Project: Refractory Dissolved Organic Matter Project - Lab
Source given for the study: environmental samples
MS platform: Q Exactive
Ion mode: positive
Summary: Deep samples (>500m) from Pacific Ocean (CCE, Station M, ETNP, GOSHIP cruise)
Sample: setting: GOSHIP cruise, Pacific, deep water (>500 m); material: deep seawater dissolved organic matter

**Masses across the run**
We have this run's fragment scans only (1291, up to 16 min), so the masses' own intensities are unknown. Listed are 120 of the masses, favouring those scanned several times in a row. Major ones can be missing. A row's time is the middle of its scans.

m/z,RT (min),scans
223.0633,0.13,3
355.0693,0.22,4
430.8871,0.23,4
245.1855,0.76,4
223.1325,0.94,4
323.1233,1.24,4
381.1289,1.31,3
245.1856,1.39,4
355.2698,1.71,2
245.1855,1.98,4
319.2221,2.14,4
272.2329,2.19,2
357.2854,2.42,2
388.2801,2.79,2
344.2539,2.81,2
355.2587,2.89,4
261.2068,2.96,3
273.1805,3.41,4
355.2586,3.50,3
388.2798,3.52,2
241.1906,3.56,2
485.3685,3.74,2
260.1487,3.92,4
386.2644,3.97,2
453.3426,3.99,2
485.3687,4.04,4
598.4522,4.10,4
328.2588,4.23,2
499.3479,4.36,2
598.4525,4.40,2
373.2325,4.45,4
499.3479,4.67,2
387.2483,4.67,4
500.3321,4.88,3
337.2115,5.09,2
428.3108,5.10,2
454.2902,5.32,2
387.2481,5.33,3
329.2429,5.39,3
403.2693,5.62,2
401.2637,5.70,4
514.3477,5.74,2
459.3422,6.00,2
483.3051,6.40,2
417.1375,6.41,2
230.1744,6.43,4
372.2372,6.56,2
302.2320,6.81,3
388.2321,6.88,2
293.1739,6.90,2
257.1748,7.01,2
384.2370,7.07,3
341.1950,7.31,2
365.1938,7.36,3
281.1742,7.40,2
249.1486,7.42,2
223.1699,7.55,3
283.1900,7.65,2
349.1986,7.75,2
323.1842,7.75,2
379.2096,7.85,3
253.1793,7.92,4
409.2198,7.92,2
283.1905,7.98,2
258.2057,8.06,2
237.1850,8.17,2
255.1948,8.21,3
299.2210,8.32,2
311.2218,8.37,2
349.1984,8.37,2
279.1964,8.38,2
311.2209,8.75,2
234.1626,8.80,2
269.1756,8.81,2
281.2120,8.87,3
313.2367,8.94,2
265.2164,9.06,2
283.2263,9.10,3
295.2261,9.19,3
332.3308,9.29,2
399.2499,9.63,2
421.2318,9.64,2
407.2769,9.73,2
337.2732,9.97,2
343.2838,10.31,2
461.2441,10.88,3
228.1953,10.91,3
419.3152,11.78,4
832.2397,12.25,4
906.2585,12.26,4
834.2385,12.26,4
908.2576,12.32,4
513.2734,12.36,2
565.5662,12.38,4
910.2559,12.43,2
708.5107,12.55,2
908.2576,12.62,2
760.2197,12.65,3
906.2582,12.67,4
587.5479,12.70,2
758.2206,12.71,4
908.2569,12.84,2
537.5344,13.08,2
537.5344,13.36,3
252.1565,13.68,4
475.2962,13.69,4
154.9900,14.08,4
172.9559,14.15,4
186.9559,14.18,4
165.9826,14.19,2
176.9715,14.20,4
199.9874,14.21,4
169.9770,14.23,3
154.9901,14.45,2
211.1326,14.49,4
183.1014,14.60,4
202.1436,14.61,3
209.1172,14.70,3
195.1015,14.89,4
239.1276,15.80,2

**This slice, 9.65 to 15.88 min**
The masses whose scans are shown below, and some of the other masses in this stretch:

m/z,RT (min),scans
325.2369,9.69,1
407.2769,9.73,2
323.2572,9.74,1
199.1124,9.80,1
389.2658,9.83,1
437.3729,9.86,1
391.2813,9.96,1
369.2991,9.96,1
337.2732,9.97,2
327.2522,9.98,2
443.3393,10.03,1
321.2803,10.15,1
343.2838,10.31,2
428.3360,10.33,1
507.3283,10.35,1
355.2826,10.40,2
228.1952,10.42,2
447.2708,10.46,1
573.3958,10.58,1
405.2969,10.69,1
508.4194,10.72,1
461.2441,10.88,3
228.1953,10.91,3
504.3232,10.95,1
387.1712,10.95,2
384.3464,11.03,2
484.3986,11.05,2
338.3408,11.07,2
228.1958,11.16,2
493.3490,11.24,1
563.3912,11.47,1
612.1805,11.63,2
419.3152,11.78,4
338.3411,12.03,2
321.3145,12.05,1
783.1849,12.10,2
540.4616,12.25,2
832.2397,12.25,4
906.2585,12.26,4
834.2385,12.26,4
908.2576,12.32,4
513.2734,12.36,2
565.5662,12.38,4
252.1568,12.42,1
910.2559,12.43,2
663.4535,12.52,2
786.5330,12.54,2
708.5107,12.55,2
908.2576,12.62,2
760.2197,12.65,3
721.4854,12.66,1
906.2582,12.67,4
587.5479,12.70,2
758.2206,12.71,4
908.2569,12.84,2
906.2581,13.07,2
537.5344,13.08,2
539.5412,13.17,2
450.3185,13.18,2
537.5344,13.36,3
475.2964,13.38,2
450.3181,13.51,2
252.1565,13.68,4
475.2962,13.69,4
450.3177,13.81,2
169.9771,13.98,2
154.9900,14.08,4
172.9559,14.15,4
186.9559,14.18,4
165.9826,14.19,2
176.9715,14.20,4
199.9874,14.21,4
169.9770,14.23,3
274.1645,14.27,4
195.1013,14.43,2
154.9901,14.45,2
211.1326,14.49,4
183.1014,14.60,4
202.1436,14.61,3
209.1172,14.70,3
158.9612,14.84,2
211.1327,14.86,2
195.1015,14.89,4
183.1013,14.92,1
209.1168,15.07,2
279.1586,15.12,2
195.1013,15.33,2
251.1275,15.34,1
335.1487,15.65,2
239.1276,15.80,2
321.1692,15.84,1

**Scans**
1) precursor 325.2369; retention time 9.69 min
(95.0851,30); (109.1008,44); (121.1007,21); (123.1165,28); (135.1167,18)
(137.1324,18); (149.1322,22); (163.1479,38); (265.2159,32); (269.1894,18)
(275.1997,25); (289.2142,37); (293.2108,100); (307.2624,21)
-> The ion is C19H33O4+. (p = 1.00).
Peaks:
  293.2108: C18H29O3+ (CH4O lost)
  289.2142: C19H29O2+ (2 H2O lost)
  275.1997: C18H27O2+
  265.2159: C17H29O2+ (C2H4O2 lost)
  163.1479: C12H19+ (C7H14O4 lost)
  149.1322: C11H17+ (C8H16O4 lost)
  137.1324: C10H17+ (C9H16O4 lost)
  135.1167: C10H15+ (C9H18O4 lost)
  123.1165: C9H15+
  121.1007: C9H13+
  109.1008: C8H13+
  95.0851: C7H11+

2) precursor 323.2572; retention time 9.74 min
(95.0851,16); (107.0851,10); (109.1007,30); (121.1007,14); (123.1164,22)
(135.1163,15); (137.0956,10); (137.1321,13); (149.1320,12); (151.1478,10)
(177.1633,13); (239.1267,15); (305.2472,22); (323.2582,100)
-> The ion is C20H35O3+. (p = 0.99).
Peaks:
  323.2582: C20H35O3+ (precursor)
  305.2472: C20H33O2+ (H2O lost)
  177.1633: C13H21+ (C7H14O3 lost)
  151.1478: C11H19+ (C9H16O3 lost)
  149.1320: C11H17+ (C9H18O3 lost)
  137.1321: C10H17+ (C10H18O3 lost)
  137.0956: C9H13O+ (C11H22O2 lost)
  135.1163: C10H15+ (C10H20O3 lost)
  123.1164: C9H15+
  121.1007: C9H13+
  109.1007: C8H13+
  107.0851: C8H11+
  95.0851: C7H11+

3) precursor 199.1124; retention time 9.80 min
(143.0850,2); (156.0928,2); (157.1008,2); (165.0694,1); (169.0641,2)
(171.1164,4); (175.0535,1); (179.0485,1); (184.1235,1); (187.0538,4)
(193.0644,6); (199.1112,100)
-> Best ion formula, uncertain: C14H15O+. The call may need more than this one scan.

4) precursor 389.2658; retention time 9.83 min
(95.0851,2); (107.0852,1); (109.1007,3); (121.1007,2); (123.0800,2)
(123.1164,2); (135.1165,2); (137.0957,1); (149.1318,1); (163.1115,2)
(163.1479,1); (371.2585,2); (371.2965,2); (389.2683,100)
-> Formula candidates: C22H38NaO4+, score 0.20. By mass alone: 163.1479 C12H19+, 163.1115 C11H15O+, 149.1318 C11H17+, 137.0957 C9H13O+, 135.1165 C10H15+, 123.1164 C9H15+, 123.0800 C8H11O+, 121.1007 C9H13+, 109.1007 C8H13+, 107.0852 C8H11+, 95.0851 C7H11+.

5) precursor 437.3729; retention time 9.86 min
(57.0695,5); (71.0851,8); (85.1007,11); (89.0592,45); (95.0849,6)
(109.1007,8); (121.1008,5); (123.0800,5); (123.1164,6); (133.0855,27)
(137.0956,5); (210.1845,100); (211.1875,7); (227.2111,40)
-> Best ion formula, uncertain: C26H49N2O3+. (p = 0.66).
Peaks:
  227.2111: C13H27N2O+
  210.1845: C13H24NO+
  137.0956: C9H13O+
  123.1164: C9H15+
  123.0800: C8H11O+
  121.1008: C9H13+
  109.1007: C8H13+
  95.0849: C7H11+
  85.1007: C6H13+
  71.0851: C5H11+
  57.0695: C4H9+

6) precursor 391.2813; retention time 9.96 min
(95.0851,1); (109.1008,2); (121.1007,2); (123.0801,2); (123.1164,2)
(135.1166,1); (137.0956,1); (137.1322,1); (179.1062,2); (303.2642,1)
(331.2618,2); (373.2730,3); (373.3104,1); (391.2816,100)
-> C22H40NaO4+; most likely C22H40O4 as [M+Na]+. No structure assigned. (p = 0.90).
Peaks:
  391.2816: C22H40NaO4+ (precursor)
  331.2618: C22H35O2+
  303.2642: C19H36NaO+ (C3H4O3 lost)
  179.1062: C11H15O2+
  137.1322: C10H17+
  137.0956: C9H13O+
  135.1166: C10H15+
  123.1164: C9H15+
  123.0801: C8H11O+
  121.1007: C9H13+
  109.1008: C8H13+
  95.0851: C7H11+

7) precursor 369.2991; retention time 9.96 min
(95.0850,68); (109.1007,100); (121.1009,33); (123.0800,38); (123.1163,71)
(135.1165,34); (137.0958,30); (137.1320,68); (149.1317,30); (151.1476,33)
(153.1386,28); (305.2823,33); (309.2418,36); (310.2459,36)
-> Appears at about the same time as scan 6, and together they fit one molecule, C22H40O4, as [M+Na]+ there and [M+H]+ here. So this ion is probably C22H41O4+.
Peaks:
  309.2418: C19H33O3+ (C3H8O lost)
  305.2823: C21H37O+ (CH2O2 + H2O lost)
  151.1476: C11H19+
  149.1317: C11H17+
  137.1320: C10H17+
  137.0958: C9H13O+
  135.1165: C10H15+
  123.1163: C9H15+
  123.0800: C8H11O+
  121.1009: C9H13+
  109.1007: C8H13+
  95.0850: C7H11+

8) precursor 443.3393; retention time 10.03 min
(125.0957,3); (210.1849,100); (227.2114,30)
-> Formula candidates: C23H47N4O2S+, score 0.16.

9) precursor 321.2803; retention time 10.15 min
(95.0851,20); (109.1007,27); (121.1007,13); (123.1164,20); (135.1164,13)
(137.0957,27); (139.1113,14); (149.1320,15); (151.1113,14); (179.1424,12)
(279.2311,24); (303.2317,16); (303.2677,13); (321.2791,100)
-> By mass alone: 151.1113 C10H15O+, 149.1320 C11H17+, 139.1113 C9H15O+, 137.0957 C9H13O+, 135.1164 C10H15+, 123.1164 C9H15+, 121.1007 C9H13+, 109.1007 C8H13+, 95.0851 C7H11+.

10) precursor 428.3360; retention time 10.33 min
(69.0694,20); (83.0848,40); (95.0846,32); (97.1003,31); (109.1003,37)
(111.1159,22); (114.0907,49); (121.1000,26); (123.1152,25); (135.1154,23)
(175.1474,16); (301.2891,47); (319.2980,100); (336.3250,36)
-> C24H46NO5+; most likely C24H45NO5 as [M+H]+. No structure assigned. (p = 0.73).
Peaks:
  336.3250: C22H42NO+ (C2H4O4 lost)
  319.2980: C22H39O+ (C2H7NO4 lost)
  175.1474: C13H19+
  135.1154: C10H15+
  121.1000: C9H13+
  114.0907: C6H12NO+
  111.1159: C8H15+
  109.1003: C8H13+
  97.1003: C7H13+
  95.0846: C7H11+
  83.0848: C6H11+
  69.0694: C5H9+
Possible structures for C24H45NO5 [M+H]+ (probability):
  2-(icosanoylamino)butanedioic acid, CCCCCCCCCCCCCCCCCCCC(=O)NC(CC(=O)O)C(=O)O (in silico): 12%
  none of these: 88%

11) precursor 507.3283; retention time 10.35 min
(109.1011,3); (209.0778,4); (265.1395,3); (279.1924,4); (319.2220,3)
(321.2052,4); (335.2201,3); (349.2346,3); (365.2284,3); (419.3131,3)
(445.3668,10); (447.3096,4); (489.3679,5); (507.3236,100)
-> By mass alone: 109.1011 C8H13+.

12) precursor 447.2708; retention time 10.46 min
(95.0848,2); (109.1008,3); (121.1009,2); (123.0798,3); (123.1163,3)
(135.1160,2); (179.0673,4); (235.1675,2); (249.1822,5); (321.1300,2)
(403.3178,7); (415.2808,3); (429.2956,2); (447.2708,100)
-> Best ion formula, uncertain: C24H40NaO6+. (p = 0.57).
Peaks:
  447.2708: C24H40NaO6+ (precursor)
  321.1300: C15H22NaO6+ (C9H18 lost)
  249.1822: C14H26NaO2+ (C10H14O4 lost)
  235.1675: C15H23O2+
  179.0673: C8H12NaO3+
  135.1160: C10H15+
  123.1163: C9H15+
  123.0798: C8H11O+
  121.1009: C9H13+
  109.1008: C8H13+
  95.0848: C7H11+

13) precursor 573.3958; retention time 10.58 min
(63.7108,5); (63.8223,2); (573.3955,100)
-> The ion is C29H58NaO9+. Another ion of the same compound would help confirm this.

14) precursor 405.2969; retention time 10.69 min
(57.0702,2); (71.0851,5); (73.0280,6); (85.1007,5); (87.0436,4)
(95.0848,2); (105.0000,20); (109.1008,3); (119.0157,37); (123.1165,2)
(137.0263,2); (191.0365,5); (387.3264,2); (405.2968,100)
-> The ion is C23H42NaO4+. Another ion of the same compound would help confirm this.

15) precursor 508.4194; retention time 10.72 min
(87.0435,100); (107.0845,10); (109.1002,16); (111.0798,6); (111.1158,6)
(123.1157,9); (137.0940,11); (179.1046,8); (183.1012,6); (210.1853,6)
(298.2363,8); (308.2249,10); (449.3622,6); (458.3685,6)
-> Best ion formula, uncertain: C27H58NO7+. (p = 0.57).
Peaks:
  210.1853: C13H24NO+
  183.1012: C10H15O3+
  123.1157: C9H15+
  111.1158: C8H15+
  111.0798: C7H11O+
  109.1002: C8H13+
  107.0845: C8H11+
  87.0435: C4H7O2+
Possible structures for C27H54O7 [M+NH4]+ (probability):
  [(2S,3S,4S,5S)-2,3,4,5,6-pentahydroxyhexyl] henicosanoate, CCCCCCCCCCCCCCCCCCCCC(=O)OCC(O)C(O)C(O)C(O)CO: 20%
  [(2S,3R,4R)-1,2,3,4,5-pentahydroxypentyl] docosanoate, CCCCCCCCCCCCCCCCCCCCCC(=O)OC(O)C(O)C(O)C(O)CO: 4%
  none of these: 76%

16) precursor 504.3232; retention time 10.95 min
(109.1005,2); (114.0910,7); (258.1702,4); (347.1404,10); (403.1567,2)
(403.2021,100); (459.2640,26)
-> Losses from the precursor: C2H7N to 459.2640. By mass alone: 114.0910 C6H12NO+.

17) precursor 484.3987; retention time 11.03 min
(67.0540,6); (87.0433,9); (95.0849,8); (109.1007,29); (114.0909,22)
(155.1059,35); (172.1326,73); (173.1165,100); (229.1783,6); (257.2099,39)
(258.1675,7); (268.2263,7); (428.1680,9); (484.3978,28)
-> Best ion formula, uncertain: C28H54NO5+. (p = 0.82).
Peaks:
  484.3978: C28H54NO5+ (precursor)
  268.2263: C16H30NO2+
  257.2099: C15H29O3+
  229.1783: C13H25O3+
  173.1165: C9H17O3+
  172.1326: C9H18NO2+
  155.1059: C9H15O2+
  114.0909: C6H12NO+
  109.1007: C8H13+
  95.0849: C7H11+
  87.0433: C4H7O2+
  67.0540: C5H7+

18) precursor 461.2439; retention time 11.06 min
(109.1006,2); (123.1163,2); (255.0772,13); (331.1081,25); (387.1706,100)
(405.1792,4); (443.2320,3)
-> Formula candidates: C25H34FN2O5+, score 0.10.

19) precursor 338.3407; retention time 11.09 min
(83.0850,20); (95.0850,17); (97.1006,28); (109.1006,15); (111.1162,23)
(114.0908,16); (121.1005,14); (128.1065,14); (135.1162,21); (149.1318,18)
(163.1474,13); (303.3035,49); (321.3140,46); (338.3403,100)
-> C22H44NO+; most likely C22H43NO as [M+H]+. No structure assigned. (p = 1.00).
Peaks:
  338.3403: C22H44NO+ (precursor)
  321.3140: C22H41O+ (NH3 lost)
  303.3035: C22H39+ (H2O + NH3 lost)
  163.1474: C12H19+
  149.1318: C11H17+
  135.1162: C10H15+
  128.1065: C7H14NO+
  121.1005: C9H13+
  114.0908: C6H12NO+
  111.1162: C8H15+
  109.1006: C8H13+
  97.1006: C7H13+
  95.0850: C7H11+
  83.0850: C6H11+

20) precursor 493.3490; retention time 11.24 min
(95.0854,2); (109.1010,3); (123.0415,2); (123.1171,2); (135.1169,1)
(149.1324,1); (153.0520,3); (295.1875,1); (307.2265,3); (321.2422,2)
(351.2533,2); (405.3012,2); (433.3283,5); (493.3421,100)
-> Losses from the precursor: C2H4O2 to 433.3283. By mass alone: 149.1324 C11H17+, 135.1169 C10H15+, 109.1010 C8H13+, 95.0854 C7H11+.

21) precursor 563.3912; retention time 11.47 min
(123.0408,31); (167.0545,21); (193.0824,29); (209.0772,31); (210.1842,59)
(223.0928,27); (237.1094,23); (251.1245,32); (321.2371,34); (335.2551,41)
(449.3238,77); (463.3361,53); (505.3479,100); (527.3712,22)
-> Unknown.

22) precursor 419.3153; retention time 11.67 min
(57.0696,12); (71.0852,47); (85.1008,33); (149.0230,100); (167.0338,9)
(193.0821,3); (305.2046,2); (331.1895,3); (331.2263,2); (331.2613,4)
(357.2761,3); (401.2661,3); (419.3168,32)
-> Precursor ion composition C26H43O4+; no structure assigned.
Peaks:
  419.3168: C26H43O4+ (precursor)
  331.2613: C22H35O2+ (C4H8O2 lost)
  167.0338: C8H7O4+
  149.0230: C8H5O3+
  85.1008: C6H13+
  71.0852: C5H11+
  57.0696: C4H9+

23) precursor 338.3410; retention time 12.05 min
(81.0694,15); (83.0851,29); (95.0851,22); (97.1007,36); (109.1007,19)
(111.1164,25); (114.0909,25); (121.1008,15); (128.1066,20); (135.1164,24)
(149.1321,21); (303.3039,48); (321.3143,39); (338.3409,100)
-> C22H44NO+; most likely C22H43NO as [M+H]+. No structure assigned. (p = 0.98).
Peaks:
  338.3409: C22H44NO+ (precursor)
  321.3143: C22H41O+ (NH3 lost)
  303.3039: C22H39+ (H2O + NH3 lost)
  149.1321: C11H17+
  135.1164: C10H15+
  128.1066: C7H14NO+
  121.1008: C9H13+
  114.0909: C6H12NO+
  111.1164: C8H15+
  109.1007: C8H13+
  97.1007: C7H13+
  95.0851: C7H11+
  83.0851: C6H11+
  81.0694: C6H9+

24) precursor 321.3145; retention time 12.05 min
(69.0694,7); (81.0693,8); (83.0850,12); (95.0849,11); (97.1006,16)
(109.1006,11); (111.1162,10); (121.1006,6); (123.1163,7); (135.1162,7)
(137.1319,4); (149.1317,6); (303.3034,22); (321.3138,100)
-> Comes out with scan 23, and the two masses fit one molecule, C22H43NO, as [M+H]+ there and [M+H-NH3]+ here. The ion is then C22H41O+.
Peaks:
  321.3138: C22H41O+ (precursor)
  303.3034: C22H39+ (H2O lost)
  149.1317: C11H17+ (C11H24O lost)
  137.1319: C10H17+ (C12H24O lost)
  135.1162: C10H15+ (C12H26O lost)
  123.1163: C9H15+ (C13H26O lost)
  121.1006: C9H13+
  111.1162: C8H15+
  109.1006: C8H13+
  97.1006: C7H13+
  95.0849: C7H11+
  83.0850: C6H11+
  81.0693: C6H9+
  69.0694: C5H9+

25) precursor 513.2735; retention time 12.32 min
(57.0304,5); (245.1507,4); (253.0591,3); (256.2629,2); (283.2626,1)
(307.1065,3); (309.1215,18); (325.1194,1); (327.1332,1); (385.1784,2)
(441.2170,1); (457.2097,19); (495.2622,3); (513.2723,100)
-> C28H43NaO5P+; most likely C28H43O5P as [M+Na]+. No structure assigned. (p = 0.74).
Peaks:
  513.2723: C28H43NaO5P+ (precursor)
  495.2622: C28H41NaO4P+ (H2O lost)
  457.2097: C24H35NaO5P+ (C4H8 lost)
  325.1194: C16H22O5P+ (C12H21Na lost)
  309.1215: C14H23NaO4P+
  307.1065: C14H21NaO4P+
  283.2626: C18H35O2+
  253.0591: C10H15NaO4P+
  245.1507: C14H22NaO2+

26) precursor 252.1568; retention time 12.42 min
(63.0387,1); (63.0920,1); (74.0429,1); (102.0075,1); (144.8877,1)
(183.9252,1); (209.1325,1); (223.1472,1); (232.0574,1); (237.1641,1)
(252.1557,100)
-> Best ion formula, uncertain: C12H23NNaO3+.

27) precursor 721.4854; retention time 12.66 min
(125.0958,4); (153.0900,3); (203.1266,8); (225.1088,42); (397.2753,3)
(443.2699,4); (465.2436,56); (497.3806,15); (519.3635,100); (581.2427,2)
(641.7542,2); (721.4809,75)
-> C39H70NaO10+; most likely C39H70O10 as [M+Na]+. No structure assigned. (p = 0.97). Class: Glycerolipids.
Peaks:
  721.4809: C39H70NaO10+ (precursor)
  519.3635: C29H52NaO6+
  465.2436: C23H38NaO8+
  225.1088: C10H18NaO4+
  203.1266: C10H19O4+
  125.0958: C8H13O+
Possible structures for C39H70O10 [M+Na]+ (probability):
  CCCCCCCCCCCCCCCC(=O)OCC(COC(=O)CCCCCCCC(=O)OC)OC(=O)CCCCCCCC(=O)OC (in silico): 16%
  CCCCCCCCCCCCCCCC(=O)OC(COC(=O)CCCCCCCC(=O)OC)COC(=O)CCCCCCCC(=O)OC (in silico): 5%
  none of these: 79%

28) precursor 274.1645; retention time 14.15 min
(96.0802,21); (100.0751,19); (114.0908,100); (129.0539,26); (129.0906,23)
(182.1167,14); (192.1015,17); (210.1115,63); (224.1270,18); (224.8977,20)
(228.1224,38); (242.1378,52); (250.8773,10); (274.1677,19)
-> Tentatively 6-[(6-methoxy-6-oxohexyl)amino]-6-oxohexanoic acid, COC(=O)CCCCCNC(=O)CCCCC(=O)O or a related isomer (C13H23NO5, [M+H]+). (p = 0.50).
Peaks:
  242.1378: C12H20NO4+ (CH4O lost)
  228.1224: C11H18NO4+ (C2H6O lost)
  224.1270: C12H18NO3+
  210.1115: C11H16NO3+
  192.1015: C11H14NO2+
  182.1167: C10H16NO2+ (C3H8O3 lost)
  129.0906: C7H13O2+ (C6H11NO3 lost)
  129.0539: C6H9O3+ (C7H15NO2 lost)
  114.0908: C6H12NO+ (C7H12O4 lost)
  100.0751: C5H10NO+ (C8H14O4 lost)
  96.0802: C6H10N+ (C7H14O5 lost)
Possible structures for C13H23NO5 [M+H]+ (probability):
  6-[(6-methoxy-6-oxohexyl)amino]-6-oxohexanoic acid, COC(=O)CCCCCNC(=O)CCCCC(=O)O: 18%
  O=C(O)CCCCCNC(=O)CCCCCC(=O)O (in silico): 4%
  none of these: 78%

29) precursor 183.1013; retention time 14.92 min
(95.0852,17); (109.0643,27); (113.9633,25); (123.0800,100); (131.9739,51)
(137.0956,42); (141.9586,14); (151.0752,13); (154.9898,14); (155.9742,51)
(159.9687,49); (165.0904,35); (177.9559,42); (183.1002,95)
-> C10H15O3+; most likely C10H14O3 as [M+H]+. No structure assigned. (p = 0.75).
Peaks:
  183.1002: C10H15O3+ (precursor)
  165.0904: C10H13O2+ (H2O lost)
  151.0752: C9H11O2+ (CH4O lost)
  137.0956: C9H13O+ (CH2O2 lost)
  123.0800: C8H11O+ (C2H4O2 lost)
  109.0643: C7H9O+ (C3H6O2 lost)
  95.0852: C7H11+ (C3H4O3 lost)

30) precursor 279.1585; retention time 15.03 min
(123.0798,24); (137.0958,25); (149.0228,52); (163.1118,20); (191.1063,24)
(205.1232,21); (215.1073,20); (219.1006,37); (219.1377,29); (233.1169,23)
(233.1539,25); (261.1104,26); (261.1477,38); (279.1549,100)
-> C16H23O4+; most likely C16H22O4 as [M+H]+. No structure assigned. (p = 0.85).
Peaks:
  279.1549: C16H23O4+ (precursor)
  261.1477: C16H21O3+ (H2O lost)
  233.1169: C14H17O3+ (C2H6O lost)
  219.1377: C14H19O2+ (C2H4O2 lost)
  219.1006: C13H15O3+ (C3H8O lost)
  191.1063: C12H15O2+ (C4H8O2 lost)
  163.1118: C11H15O+ (C5H8O3 lost)
  149.0228: C8H5O3+ (C8H18O lost)
  137.0958: C9H13O+ (C7H10O3 lost)
  123.0798: C8H11O+ (C8H12O3 lost)
Possible structures for C16H22O4 [M+H]+ (probability):
  Dibutyl phthalate, CCCCOC(=O)c1ccccc1C(=O)OCCCC: 13%
  none of these: 87%

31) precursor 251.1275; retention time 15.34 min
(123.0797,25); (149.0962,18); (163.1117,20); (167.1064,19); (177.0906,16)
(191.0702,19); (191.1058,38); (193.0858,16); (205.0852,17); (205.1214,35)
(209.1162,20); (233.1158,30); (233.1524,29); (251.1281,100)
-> Best ion formula, uncertain: C14H19O4+. The call may need more than this one scan. (p = 0.68).
Peaks:
  251.1281: C14H19O4+ (precursor)
  233.1158: C14H17O3+ (H2O lost)
  209.1162: C12H17O3+ (C2H2O lost)
  205.1214: C13H17O2+ (CH2O2 lost)
  205.0852: C12H13O3+ (C2H6O lost)
  193.0858: C11H13O3+ (C3H6O lost)
  191.1058: C12H15O2+ (C2H4O2 lost)
  191.0702: C11H11O3+ (C3H8O lost)
  177.0906: C11H13O2+ (C3H6O2 lost)
  167.1064: C10H15O2+ (C4H4O2 lost)
  163.1117: C11H15O+ (C3H4O3 lost)
  149.0962: C10H13O+ (C4H6O3 lost)
  123.0797: C8H11O+ (C6H8O3 lost)

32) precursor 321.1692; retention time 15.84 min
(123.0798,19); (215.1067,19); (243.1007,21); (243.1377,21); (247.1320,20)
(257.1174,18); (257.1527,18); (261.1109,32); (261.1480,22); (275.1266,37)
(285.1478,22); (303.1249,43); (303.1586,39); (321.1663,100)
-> Losses from the precursor: H2O to 303.1586, 2 H2O to 285.1478, C2H6O to 275.1266, C2H4O2 to 261.1480. By mass alone: 123.0798 C8H11O+.

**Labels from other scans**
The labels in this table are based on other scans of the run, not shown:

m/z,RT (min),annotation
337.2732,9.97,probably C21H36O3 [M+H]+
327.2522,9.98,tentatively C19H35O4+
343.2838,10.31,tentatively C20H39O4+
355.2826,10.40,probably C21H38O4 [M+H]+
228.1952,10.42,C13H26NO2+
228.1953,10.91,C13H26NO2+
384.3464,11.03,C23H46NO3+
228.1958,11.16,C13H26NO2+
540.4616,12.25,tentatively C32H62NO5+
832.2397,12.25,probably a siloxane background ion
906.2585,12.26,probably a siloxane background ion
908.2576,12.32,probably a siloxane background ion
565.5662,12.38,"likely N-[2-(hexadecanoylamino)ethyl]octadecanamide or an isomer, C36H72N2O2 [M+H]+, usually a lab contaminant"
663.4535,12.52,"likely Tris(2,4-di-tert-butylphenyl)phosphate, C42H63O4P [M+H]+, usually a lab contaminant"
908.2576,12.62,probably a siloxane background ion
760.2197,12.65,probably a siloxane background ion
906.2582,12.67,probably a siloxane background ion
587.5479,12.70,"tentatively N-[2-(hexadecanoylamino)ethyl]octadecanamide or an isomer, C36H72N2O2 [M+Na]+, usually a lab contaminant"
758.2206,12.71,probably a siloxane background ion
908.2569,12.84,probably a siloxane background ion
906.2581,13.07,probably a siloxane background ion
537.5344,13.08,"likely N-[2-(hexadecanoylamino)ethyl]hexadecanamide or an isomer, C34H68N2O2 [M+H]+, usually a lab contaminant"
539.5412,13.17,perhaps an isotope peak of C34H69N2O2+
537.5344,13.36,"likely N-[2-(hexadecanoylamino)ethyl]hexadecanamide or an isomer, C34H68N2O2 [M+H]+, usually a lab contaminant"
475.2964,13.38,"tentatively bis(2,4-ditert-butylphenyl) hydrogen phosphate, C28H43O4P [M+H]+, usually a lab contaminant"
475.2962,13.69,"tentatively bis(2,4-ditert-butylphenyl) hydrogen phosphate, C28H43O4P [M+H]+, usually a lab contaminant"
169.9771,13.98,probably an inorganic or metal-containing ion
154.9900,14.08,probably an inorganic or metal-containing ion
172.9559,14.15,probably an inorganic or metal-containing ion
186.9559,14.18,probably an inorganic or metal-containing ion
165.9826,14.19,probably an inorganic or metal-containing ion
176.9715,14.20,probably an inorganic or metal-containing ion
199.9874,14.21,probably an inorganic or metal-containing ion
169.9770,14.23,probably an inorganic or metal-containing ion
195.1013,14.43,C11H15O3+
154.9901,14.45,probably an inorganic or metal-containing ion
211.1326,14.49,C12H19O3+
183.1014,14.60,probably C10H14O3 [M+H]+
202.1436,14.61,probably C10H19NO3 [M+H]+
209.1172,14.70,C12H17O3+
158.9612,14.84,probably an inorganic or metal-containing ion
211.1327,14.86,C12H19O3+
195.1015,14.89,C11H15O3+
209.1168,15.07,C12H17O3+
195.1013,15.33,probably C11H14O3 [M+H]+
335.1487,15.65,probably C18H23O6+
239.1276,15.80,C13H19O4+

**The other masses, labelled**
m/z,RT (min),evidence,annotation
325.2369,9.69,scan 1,C19H33O4+
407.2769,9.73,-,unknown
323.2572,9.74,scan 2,C20H35O3+
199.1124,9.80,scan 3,tentatively C14H15O+
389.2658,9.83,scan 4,unknown
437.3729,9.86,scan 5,tentatively C26H49N2O3+
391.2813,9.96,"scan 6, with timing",probably [M+Na]+ of the molecule that gives 369.2991 (C22H40O4)
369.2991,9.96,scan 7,probably C22H40O4 [M+H]+
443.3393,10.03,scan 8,unknown
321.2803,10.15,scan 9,unknown
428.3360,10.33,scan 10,probably C24H45NO5 [M+H]+
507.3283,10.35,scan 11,unknown
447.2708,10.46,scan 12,tentatively C24H40NaO6+
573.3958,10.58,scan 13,probably C29H58NaO9+
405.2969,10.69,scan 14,probably C23H42NaO4+
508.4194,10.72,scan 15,tentatively C27H58NO7+
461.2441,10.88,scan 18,unknown
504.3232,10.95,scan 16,unknown
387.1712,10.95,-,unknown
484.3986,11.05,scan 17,tentatively C28H54NO5+
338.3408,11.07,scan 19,probably C22H43NO [M+H]+
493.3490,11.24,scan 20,unknown
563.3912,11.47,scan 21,unknown
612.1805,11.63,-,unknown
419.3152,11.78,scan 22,C26H43O4+
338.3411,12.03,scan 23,probably C22H43NO [M+H]+
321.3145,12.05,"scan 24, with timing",probably [M+H-NH3]+ of the molecule that gives 338.3411 (C22H43NO)
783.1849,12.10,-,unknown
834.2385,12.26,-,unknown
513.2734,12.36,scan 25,probably C28H43O5P [M+Na]+
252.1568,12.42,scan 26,tentatively C12H23NNaO3+
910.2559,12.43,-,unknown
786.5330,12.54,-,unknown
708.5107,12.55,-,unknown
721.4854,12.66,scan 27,probably C39H70O10 [M+Na]+
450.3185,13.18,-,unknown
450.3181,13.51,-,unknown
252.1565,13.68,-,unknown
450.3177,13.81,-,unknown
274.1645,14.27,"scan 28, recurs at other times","tentatively 6-[(6-methoxy-6-oxohexyl)amino]-6-oxohexanoic acid or an isomer, C13H23NO5 [M+H]+, usually a lab contaminant (perhaps background, or a peak's tail)"
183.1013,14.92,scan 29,probably C10H14O3 [M+H]+
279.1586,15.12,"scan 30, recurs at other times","probably C16H22O4 [M+H]+ (perhaps background, or a peak's tail)"
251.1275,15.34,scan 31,tentatively C14H19O4+
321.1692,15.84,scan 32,unknown

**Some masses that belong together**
- At 9.96 min, 2 masses probably come from one molecule, C22H40O4: 369.2991 [M+H]+ and 391.2813 [M+Na]+.
- At 12.03 min, 2 masses probably come from one molecule, C22H43NO: 338.3411 [M+H]+ and 321.3145 [M+H-NH3]+.